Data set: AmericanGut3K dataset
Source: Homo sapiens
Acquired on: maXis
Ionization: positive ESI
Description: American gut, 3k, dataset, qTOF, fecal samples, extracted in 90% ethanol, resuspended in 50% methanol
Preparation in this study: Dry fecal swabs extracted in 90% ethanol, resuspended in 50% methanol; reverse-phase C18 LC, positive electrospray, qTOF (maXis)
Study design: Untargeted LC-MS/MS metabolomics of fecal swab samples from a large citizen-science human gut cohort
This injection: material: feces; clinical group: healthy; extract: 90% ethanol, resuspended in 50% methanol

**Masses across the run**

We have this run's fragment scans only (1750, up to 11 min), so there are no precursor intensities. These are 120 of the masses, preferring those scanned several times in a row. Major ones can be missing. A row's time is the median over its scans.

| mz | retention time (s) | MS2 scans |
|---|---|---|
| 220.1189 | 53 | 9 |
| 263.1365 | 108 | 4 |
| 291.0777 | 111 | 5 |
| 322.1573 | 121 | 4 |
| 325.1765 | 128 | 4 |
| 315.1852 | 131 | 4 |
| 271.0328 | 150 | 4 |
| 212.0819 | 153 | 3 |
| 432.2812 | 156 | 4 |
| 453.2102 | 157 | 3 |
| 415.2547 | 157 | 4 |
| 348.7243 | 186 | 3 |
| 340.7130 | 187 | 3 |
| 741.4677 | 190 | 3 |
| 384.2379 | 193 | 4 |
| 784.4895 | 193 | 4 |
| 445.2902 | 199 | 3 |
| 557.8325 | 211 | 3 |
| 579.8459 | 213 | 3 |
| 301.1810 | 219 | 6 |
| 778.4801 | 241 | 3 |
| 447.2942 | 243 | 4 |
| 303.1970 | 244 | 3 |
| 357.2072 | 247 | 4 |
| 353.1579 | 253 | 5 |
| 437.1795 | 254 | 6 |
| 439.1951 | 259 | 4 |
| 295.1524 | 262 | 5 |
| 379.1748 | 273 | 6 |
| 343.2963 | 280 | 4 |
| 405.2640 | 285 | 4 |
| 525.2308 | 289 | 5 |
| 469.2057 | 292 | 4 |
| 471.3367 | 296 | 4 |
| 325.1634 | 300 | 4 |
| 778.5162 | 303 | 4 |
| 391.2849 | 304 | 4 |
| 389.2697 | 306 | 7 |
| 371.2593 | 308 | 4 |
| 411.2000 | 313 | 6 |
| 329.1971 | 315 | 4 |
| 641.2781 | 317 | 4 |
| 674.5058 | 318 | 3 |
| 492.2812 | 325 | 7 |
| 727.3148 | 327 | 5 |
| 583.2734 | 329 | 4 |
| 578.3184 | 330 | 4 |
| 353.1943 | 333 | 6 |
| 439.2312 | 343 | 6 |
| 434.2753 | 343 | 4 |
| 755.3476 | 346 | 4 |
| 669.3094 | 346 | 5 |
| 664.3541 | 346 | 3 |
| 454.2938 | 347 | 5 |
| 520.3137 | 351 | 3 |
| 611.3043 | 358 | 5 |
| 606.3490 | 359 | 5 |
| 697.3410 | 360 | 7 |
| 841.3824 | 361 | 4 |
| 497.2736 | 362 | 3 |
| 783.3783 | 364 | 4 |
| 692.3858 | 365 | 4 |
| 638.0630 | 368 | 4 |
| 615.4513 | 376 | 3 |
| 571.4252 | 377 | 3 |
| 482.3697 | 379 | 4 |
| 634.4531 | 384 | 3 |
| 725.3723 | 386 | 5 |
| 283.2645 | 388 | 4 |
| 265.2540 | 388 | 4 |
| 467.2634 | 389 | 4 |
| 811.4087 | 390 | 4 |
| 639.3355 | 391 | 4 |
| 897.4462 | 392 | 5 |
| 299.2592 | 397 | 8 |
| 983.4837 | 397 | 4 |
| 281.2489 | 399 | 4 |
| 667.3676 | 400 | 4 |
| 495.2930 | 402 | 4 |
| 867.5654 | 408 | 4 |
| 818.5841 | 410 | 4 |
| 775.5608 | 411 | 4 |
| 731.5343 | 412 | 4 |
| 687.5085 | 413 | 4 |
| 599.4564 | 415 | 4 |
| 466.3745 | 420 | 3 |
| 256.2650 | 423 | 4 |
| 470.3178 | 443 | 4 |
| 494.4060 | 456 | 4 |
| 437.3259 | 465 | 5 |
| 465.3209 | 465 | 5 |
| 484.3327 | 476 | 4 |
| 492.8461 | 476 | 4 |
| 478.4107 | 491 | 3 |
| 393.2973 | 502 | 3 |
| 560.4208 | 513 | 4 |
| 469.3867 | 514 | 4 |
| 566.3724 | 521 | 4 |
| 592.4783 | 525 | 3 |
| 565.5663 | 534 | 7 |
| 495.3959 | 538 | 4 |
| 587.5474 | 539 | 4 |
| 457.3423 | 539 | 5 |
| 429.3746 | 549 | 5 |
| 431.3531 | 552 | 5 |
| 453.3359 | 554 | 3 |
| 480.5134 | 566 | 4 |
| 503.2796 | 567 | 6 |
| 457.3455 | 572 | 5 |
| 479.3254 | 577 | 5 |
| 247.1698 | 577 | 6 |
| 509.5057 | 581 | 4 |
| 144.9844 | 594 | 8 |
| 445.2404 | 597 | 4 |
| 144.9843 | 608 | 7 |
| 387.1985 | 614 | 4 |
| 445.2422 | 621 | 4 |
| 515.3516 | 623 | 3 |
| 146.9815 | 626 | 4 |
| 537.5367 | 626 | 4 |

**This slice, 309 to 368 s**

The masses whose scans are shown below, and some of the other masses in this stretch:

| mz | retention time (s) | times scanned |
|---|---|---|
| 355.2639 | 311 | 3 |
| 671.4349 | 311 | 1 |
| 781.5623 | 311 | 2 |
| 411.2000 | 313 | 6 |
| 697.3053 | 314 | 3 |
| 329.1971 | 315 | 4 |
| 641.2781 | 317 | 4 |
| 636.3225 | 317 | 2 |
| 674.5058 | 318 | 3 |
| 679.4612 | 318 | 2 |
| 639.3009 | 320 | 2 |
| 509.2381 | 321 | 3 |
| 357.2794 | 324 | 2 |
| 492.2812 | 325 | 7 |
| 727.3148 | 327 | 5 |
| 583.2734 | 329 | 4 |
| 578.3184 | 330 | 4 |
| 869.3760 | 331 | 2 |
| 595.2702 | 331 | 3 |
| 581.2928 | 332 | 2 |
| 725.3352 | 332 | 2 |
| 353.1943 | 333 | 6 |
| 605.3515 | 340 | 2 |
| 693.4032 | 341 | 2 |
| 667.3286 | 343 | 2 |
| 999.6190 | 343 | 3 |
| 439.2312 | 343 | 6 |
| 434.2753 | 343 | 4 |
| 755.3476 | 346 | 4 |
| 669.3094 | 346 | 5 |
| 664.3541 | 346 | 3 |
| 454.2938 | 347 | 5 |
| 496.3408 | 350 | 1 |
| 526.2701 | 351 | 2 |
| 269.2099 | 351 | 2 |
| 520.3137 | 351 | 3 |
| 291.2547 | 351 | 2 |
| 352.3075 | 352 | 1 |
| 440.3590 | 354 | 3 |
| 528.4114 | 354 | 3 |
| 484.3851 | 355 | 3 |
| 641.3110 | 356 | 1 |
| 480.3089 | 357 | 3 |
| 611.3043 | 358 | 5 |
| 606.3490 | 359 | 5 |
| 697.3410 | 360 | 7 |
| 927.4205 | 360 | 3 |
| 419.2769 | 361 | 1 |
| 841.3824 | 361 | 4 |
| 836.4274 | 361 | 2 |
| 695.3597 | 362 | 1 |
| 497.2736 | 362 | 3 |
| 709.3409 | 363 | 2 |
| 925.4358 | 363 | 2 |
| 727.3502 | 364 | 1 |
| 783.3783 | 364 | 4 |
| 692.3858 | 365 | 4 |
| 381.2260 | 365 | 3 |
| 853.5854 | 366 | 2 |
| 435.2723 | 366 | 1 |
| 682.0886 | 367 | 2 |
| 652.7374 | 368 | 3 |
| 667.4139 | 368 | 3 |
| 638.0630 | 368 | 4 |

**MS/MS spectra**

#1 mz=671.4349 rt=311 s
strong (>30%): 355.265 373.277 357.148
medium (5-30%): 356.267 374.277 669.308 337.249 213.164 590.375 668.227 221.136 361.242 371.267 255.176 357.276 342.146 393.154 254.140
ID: No confident formula. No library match.

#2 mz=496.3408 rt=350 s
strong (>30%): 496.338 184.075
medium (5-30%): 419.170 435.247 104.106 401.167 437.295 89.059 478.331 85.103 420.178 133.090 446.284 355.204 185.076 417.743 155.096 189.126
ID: Best ion formula, uncertain: C24H51NO7P+.

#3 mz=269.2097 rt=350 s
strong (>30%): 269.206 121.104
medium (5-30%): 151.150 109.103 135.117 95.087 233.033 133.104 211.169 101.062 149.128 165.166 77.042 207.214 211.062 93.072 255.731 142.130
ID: By mass alone: 135.117 C10H15+. No confident formula. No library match.

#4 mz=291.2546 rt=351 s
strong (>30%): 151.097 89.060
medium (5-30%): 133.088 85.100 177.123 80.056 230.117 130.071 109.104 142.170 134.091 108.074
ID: C16H35O4+; most likely C16H34O4 as [M+H]+. No structure assigned. A better scan would help confirm this. Estimated probability 0.90.
Annotated peaks:
  151.097: C6H15O4+
Chance of each structure for C16H34O4 [M+H]+:
  2-[2-(2-decoxyethoxy)ethoxy]ethanol, CCCCCCCCCCOCCOCCOCCO: 0.34
  2-[2-[2-(3-methylnonoxy)ethoxy]ethoxy]ethanol, CCCCCCC(C)CCOCCOCCOCCO: 0.03
  2-[2-[2-(2-methylnonoxy)ethoxy]ethoxy]ethanol, CCCCCCCC(C)COCCOCCOCCO: 0.03
  none of these: 0.60

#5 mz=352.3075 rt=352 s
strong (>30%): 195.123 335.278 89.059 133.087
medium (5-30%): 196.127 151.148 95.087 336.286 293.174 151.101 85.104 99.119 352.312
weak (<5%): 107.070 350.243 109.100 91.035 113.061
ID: Best ion formula, uncertain: C18H42NO5+. A better scan would help confirm this. Estimated probability 0.72.
Annotated peaks:
  335.278: C18H39O5+ (loss of NH3)
  195.123: C8H19O5+
  151.148: C11H19+
  107.070: C4H11O3+
Chance of each structure for C18H38O5 [M+NH4]+:
  2-[2-[2-(2-decoxyethoxy)ethoxy]ethoxy]ethanol, CCCCCCCCCCOCCOCCOCCOCCO: 0.27
  none of these: 0.73

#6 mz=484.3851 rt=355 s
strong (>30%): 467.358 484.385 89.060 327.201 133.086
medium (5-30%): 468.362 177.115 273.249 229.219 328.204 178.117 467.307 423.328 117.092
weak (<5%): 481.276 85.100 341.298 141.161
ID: [M+NH4]+ of C24H50O8; a weak lead is CCCCCCCCCCOCCOCCOCCOCCOCCOCCOCCO or something close to it. Estimated probability 0.57.
Annotated peaks:
  484.385: precursor
  467.358: C24H51O8+ (loss of NH3)
  327.201: C14H31O8+
  177.115: C11H15NO+•
  117.092: C6H13O2+
  89.060: C4H9O2+
  85.100: C6H13+

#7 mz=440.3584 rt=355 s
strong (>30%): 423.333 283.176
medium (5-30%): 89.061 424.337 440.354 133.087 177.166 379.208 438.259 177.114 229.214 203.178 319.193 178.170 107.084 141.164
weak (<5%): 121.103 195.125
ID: C22H50NO7+; most likely C22H46O7 as [M+NH4]+. No structure assigned. Estimated probability 0.92. Likely class: Organooxygen compounds. A better scan would help confirm this.
Annotated peaks:
  440.354: precursor
  423.333: C22H47O7+ (loss of NH3)
  283.176: C12H27O7+
  203.178: C15H23+
  141.164: C10H21+
  107.084: C8H11+
Chance of each structure for C22H46O7 [M+NH4]+:
  CCCCCCCCCCOCCOCCOCCOCCOCCOCCO: 0.37
  CCCCCCCCC(C)OCCOCCOCCOCCOCCOCCO (in silico): 0.04
  CCCCCC(CCC)COCCOCCOCCOCCOCCOCCO: 0.04
  none of these: 0.55

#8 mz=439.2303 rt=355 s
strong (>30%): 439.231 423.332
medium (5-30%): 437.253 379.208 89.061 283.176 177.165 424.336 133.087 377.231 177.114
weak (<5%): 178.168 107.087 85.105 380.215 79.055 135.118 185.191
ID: Best ion formula, uncertain: C21H36NaO8+. A better scan would help confirm this.

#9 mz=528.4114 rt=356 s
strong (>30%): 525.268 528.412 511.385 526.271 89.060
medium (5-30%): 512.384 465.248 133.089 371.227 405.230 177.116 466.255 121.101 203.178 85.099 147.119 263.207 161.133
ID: C26H58NO9+; most likely C26H54O9 as [M+NH4]+. No structure assigned.

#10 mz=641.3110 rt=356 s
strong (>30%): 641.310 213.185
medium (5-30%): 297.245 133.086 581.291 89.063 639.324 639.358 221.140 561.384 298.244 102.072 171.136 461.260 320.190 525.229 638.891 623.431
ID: Mass differences fit C2H4O2 to 581.291. No confident formula. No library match.

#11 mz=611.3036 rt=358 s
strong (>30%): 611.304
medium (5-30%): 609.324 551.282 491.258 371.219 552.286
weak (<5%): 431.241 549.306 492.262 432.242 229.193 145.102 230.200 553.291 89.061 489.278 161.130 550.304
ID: Best ion formula, uncertain: C29H48NaO12+. A better scan would help confirm this. Estimated probability 0.88.
Annotated peaks:
  611.304: precursor
  551.282: C27H44NaO10+ (loss of C2H4O2)
  549.306: C28H46NaO9+ (loss of CH2O3)
  491.258: C25H40NaO8+
  489.278: C26H42NaO7+
  431.241: C23H36NaO6+
  371.219: C21H32NaO4+
  145.102: C11H13+

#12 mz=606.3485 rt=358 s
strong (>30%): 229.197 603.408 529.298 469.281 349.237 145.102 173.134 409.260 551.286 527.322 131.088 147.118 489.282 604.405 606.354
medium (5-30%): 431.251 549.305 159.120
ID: Best ion formula, uncertain: C29H52NO12+. A better scan would help confirm this. Estimated probability 0.80.
Annotated peaks:
  606.354: precursor
  529.298: C27H45O10+ (loss of C2H7NO2)
  527.322: C28H47O9+ (loss of CH5NO3)
  489.282: C28H41O7+
  431.251: C21H37NO8+•
  349.237: C21H33O4+
  145.102: C11H13+

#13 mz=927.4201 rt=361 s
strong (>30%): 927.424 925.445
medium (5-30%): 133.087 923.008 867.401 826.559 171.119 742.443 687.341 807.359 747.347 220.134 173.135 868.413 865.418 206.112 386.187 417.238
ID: Mass differences fit C2H4O2 to 867.401. No confident formula. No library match.

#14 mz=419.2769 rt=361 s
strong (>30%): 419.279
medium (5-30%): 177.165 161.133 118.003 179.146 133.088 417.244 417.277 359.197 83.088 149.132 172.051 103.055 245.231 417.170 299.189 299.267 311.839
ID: Best ion formula, uncertain: C25H39O5+. A better scan would help confirm this.

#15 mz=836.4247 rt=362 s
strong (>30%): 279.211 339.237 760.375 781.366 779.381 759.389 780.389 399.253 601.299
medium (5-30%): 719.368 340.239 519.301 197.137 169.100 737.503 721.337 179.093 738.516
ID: Best ion formula, uncertain: C39H66NO18+. Another ion of the same compound would help confirm this. Estimated probability 0.56.
Annotated peaks:
  781.366: C35H59NO18+•
  760.375: C36H58NO16+ (loss of C3H8O2)
  759.389: C33H61NO18+•
  721.337: C37H53O14+
  719.368: C31H59O18+
  519.301: C22H47O13+
  399.253: C25H35O4+
  339.237: C16H35O7+
  279.211: C21H27+

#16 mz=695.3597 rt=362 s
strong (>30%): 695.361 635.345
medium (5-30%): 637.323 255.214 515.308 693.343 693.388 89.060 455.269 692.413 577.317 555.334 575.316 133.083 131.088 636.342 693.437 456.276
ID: Best ion formula, uncertain: C36H55O13+. A better scan would help confirm this.

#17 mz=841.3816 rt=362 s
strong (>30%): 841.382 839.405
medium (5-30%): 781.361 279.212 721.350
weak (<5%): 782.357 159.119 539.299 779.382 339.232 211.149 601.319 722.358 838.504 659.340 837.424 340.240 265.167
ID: Best ion formula, uncertain: C41H54N8NaO10+. A better scan would help confirm this. Estimated probability 0.67.
Annotated peaks:
  841.382: precursor
  782.357: C40H51N6NaO9+•
  781.361: C39H50N8NaO8+ (loss of C2H4O2)
  779.382: C40H52N8NaO7+ (loss of CH2O3)
  339.232: C23H31O2+
  279.212: C10H27N6O3+
  265.167: C16H22N2Na+
  211.149: C16H19+

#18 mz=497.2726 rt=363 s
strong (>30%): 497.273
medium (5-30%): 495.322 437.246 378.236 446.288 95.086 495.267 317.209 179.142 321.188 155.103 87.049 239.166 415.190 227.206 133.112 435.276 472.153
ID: Mass differences fit C6H12O6 to 317.209. By mass alone: 95.086 C7H11+. No confident formula. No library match.

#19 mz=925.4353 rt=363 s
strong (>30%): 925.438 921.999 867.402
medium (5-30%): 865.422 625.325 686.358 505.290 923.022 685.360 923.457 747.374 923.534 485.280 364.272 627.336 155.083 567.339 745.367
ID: Best ion formula, uncertain: C44H70NaO19+. A better scan would help confirm this. Estimated probability 0.77.
Annotated peaks:
  925.438: precursor
  686.358: C36H55NaO11+•
  625.325: C25H53O17+
  567.339: C27H51O12+
  364.272: C24H37NaO+•

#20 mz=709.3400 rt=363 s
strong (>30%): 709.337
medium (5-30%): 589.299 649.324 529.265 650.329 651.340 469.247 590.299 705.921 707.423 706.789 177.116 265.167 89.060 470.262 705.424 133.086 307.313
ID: Best ion formula, uncertain: C34H54NaO14+.

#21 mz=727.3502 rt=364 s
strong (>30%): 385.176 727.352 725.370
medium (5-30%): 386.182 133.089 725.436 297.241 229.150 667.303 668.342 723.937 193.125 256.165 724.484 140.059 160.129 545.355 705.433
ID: Best ion formula, uncertain: C34H56NaO15+. Another ion of the same compound would help confirm this.

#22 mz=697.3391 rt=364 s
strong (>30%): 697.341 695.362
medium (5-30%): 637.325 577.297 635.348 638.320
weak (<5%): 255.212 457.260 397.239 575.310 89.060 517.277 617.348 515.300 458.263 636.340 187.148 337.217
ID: Best ion formula, uncertain: C33H54NaO14+. A better scan would help confirm this.

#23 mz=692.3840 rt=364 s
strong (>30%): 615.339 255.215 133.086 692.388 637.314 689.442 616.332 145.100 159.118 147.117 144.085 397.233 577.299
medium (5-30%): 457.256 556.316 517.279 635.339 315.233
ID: Best ion formula, uncertain: C33H58NO14+. A better scan would help confirm this.

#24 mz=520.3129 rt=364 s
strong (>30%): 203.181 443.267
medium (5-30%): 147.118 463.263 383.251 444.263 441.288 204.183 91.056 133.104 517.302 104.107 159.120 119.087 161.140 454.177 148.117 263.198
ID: Ion formula C25H46NO10+; adduct and structure open. A better scan would help confirm this.

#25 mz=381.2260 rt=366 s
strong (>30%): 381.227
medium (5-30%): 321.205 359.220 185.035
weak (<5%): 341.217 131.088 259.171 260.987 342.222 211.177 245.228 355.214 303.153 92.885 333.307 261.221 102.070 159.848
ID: Best ion formula, uncertain: C19H34NaO6+. A better scan would help confirm this.

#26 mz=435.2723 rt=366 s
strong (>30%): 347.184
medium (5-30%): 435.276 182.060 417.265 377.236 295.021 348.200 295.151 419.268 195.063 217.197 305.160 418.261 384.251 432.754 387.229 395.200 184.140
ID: Best ion formula, uncertain: C25H39O6+. A better scan would help confirm this. Estimated probability 0.56.
Annotated peaks:
  435.276: precursor
  417.265: C25H37O5+ (loss of H2O)
  347.184: C20H27O5+ (loss of C5H12O)
  195.063: C10H11O4+

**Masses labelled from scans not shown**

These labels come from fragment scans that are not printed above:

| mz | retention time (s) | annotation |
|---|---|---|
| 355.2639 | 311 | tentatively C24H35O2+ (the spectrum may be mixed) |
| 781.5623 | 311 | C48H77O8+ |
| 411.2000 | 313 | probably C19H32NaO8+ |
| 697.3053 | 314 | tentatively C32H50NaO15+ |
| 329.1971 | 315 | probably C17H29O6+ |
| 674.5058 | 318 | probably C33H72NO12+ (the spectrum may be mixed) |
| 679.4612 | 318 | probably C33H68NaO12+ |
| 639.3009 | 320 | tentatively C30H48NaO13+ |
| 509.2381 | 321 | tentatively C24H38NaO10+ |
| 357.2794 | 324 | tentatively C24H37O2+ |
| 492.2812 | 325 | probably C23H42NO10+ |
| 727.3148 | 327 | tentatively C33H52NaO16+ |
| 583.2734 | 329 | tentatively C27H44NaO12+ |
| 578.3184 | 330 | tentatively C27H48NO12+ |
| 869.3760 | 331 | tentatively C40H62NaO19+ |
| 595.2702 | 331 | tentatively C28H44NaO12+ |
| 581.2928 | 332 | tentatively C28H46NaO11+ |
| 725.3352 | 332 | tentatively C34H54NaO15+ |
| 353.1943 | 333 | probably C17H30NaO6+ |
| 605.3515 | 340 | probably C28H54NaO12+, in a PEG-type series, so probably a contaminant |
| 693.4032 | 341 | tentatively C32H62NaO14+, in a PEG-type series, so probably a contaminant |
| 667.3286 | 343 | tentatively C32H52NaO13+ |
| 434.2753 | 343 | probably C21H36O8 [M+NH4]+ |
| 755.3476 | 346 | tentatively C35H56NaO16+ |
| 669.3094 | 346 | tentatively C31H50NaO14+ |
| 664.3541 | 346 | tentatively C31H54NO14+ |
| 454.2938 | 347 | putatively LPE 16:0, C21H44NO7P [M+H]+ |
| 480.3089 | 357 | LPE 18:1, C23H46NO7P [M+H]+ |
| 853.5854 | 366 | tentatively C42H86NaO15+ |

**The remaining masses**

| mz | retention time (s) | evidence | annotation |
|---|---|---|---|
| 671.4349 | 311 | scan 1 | unlabelled |
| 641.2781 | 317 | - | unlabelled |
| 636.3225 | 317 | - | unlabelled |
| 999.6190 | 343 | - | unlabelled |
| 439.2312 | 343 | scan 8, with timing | probably [M+Na]+ of the molecule that gives 434.2753 (C21H36O8) |
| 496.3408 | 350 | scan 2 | tentatively C24H51NO7P+ |
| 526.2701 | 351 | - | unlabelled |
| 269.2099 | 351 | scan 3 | unlabelled |
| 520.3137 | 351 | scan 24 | probably C25H46NO10+ |
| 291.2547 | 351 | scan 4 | probably C16H34O4 [M+H]+ |
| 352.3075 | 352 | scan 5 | tentatively C18H42NO5+ |
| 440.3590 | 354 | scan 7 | probably C22H46O7 [M+NH4]+ |
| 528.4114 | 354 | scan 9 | probably C26H54O9 [M+NH4]+ |
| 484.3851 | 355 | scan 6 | tentatively CCCCCCCCCCOCCOCCOCCOCCOCCOCCOCCO or an isomer, C24H50O8 [M+NH4]+, usually a lab contaminant |
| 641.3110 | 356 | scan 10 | unlabelled |
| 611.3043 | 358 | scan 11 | tentatively C29H48NaO12+ |
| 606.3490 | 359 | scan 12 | tentatively C29H52NO12+ |
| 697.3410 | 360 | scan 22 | tentatively C33H54NaO14+ |
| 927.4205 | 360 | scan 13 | unlabelled |
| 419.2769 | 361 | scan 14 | tentatively C25H39O5+ |
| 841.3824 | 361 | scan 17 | tentatively C41H54N8NaO10+ |
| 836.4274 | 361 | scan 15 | tentatively C39H66NO18+ |
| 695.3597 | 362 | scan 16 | tentatively C36H55O13+ |
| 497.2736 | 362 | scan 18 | unlabelled |
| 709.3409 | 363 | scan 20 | tentatively C34H54NaO14+ |
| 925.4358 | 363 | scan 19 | tentatively C44H70NaO19+ |
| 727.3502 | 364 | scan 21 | tentatively C34H56NaO15+ |
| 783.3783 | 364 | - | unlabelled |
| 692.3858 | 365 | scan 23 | tentatively C33H58NO14+ |
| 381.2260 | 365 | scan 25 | tentatively C19H34NaO6+ |
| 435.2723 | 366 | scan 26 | tentatively C25H39O6+ |
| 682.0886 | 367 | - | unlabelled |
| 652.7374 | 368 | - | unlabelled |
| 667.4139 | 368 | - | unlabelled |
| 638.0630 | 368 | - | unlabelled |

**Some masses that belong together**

- At 343 s, 2 masses probably come from one molecule, C21H36O8: 434.2753 [M+NH4]+ and 439.2312 [M+Na]+.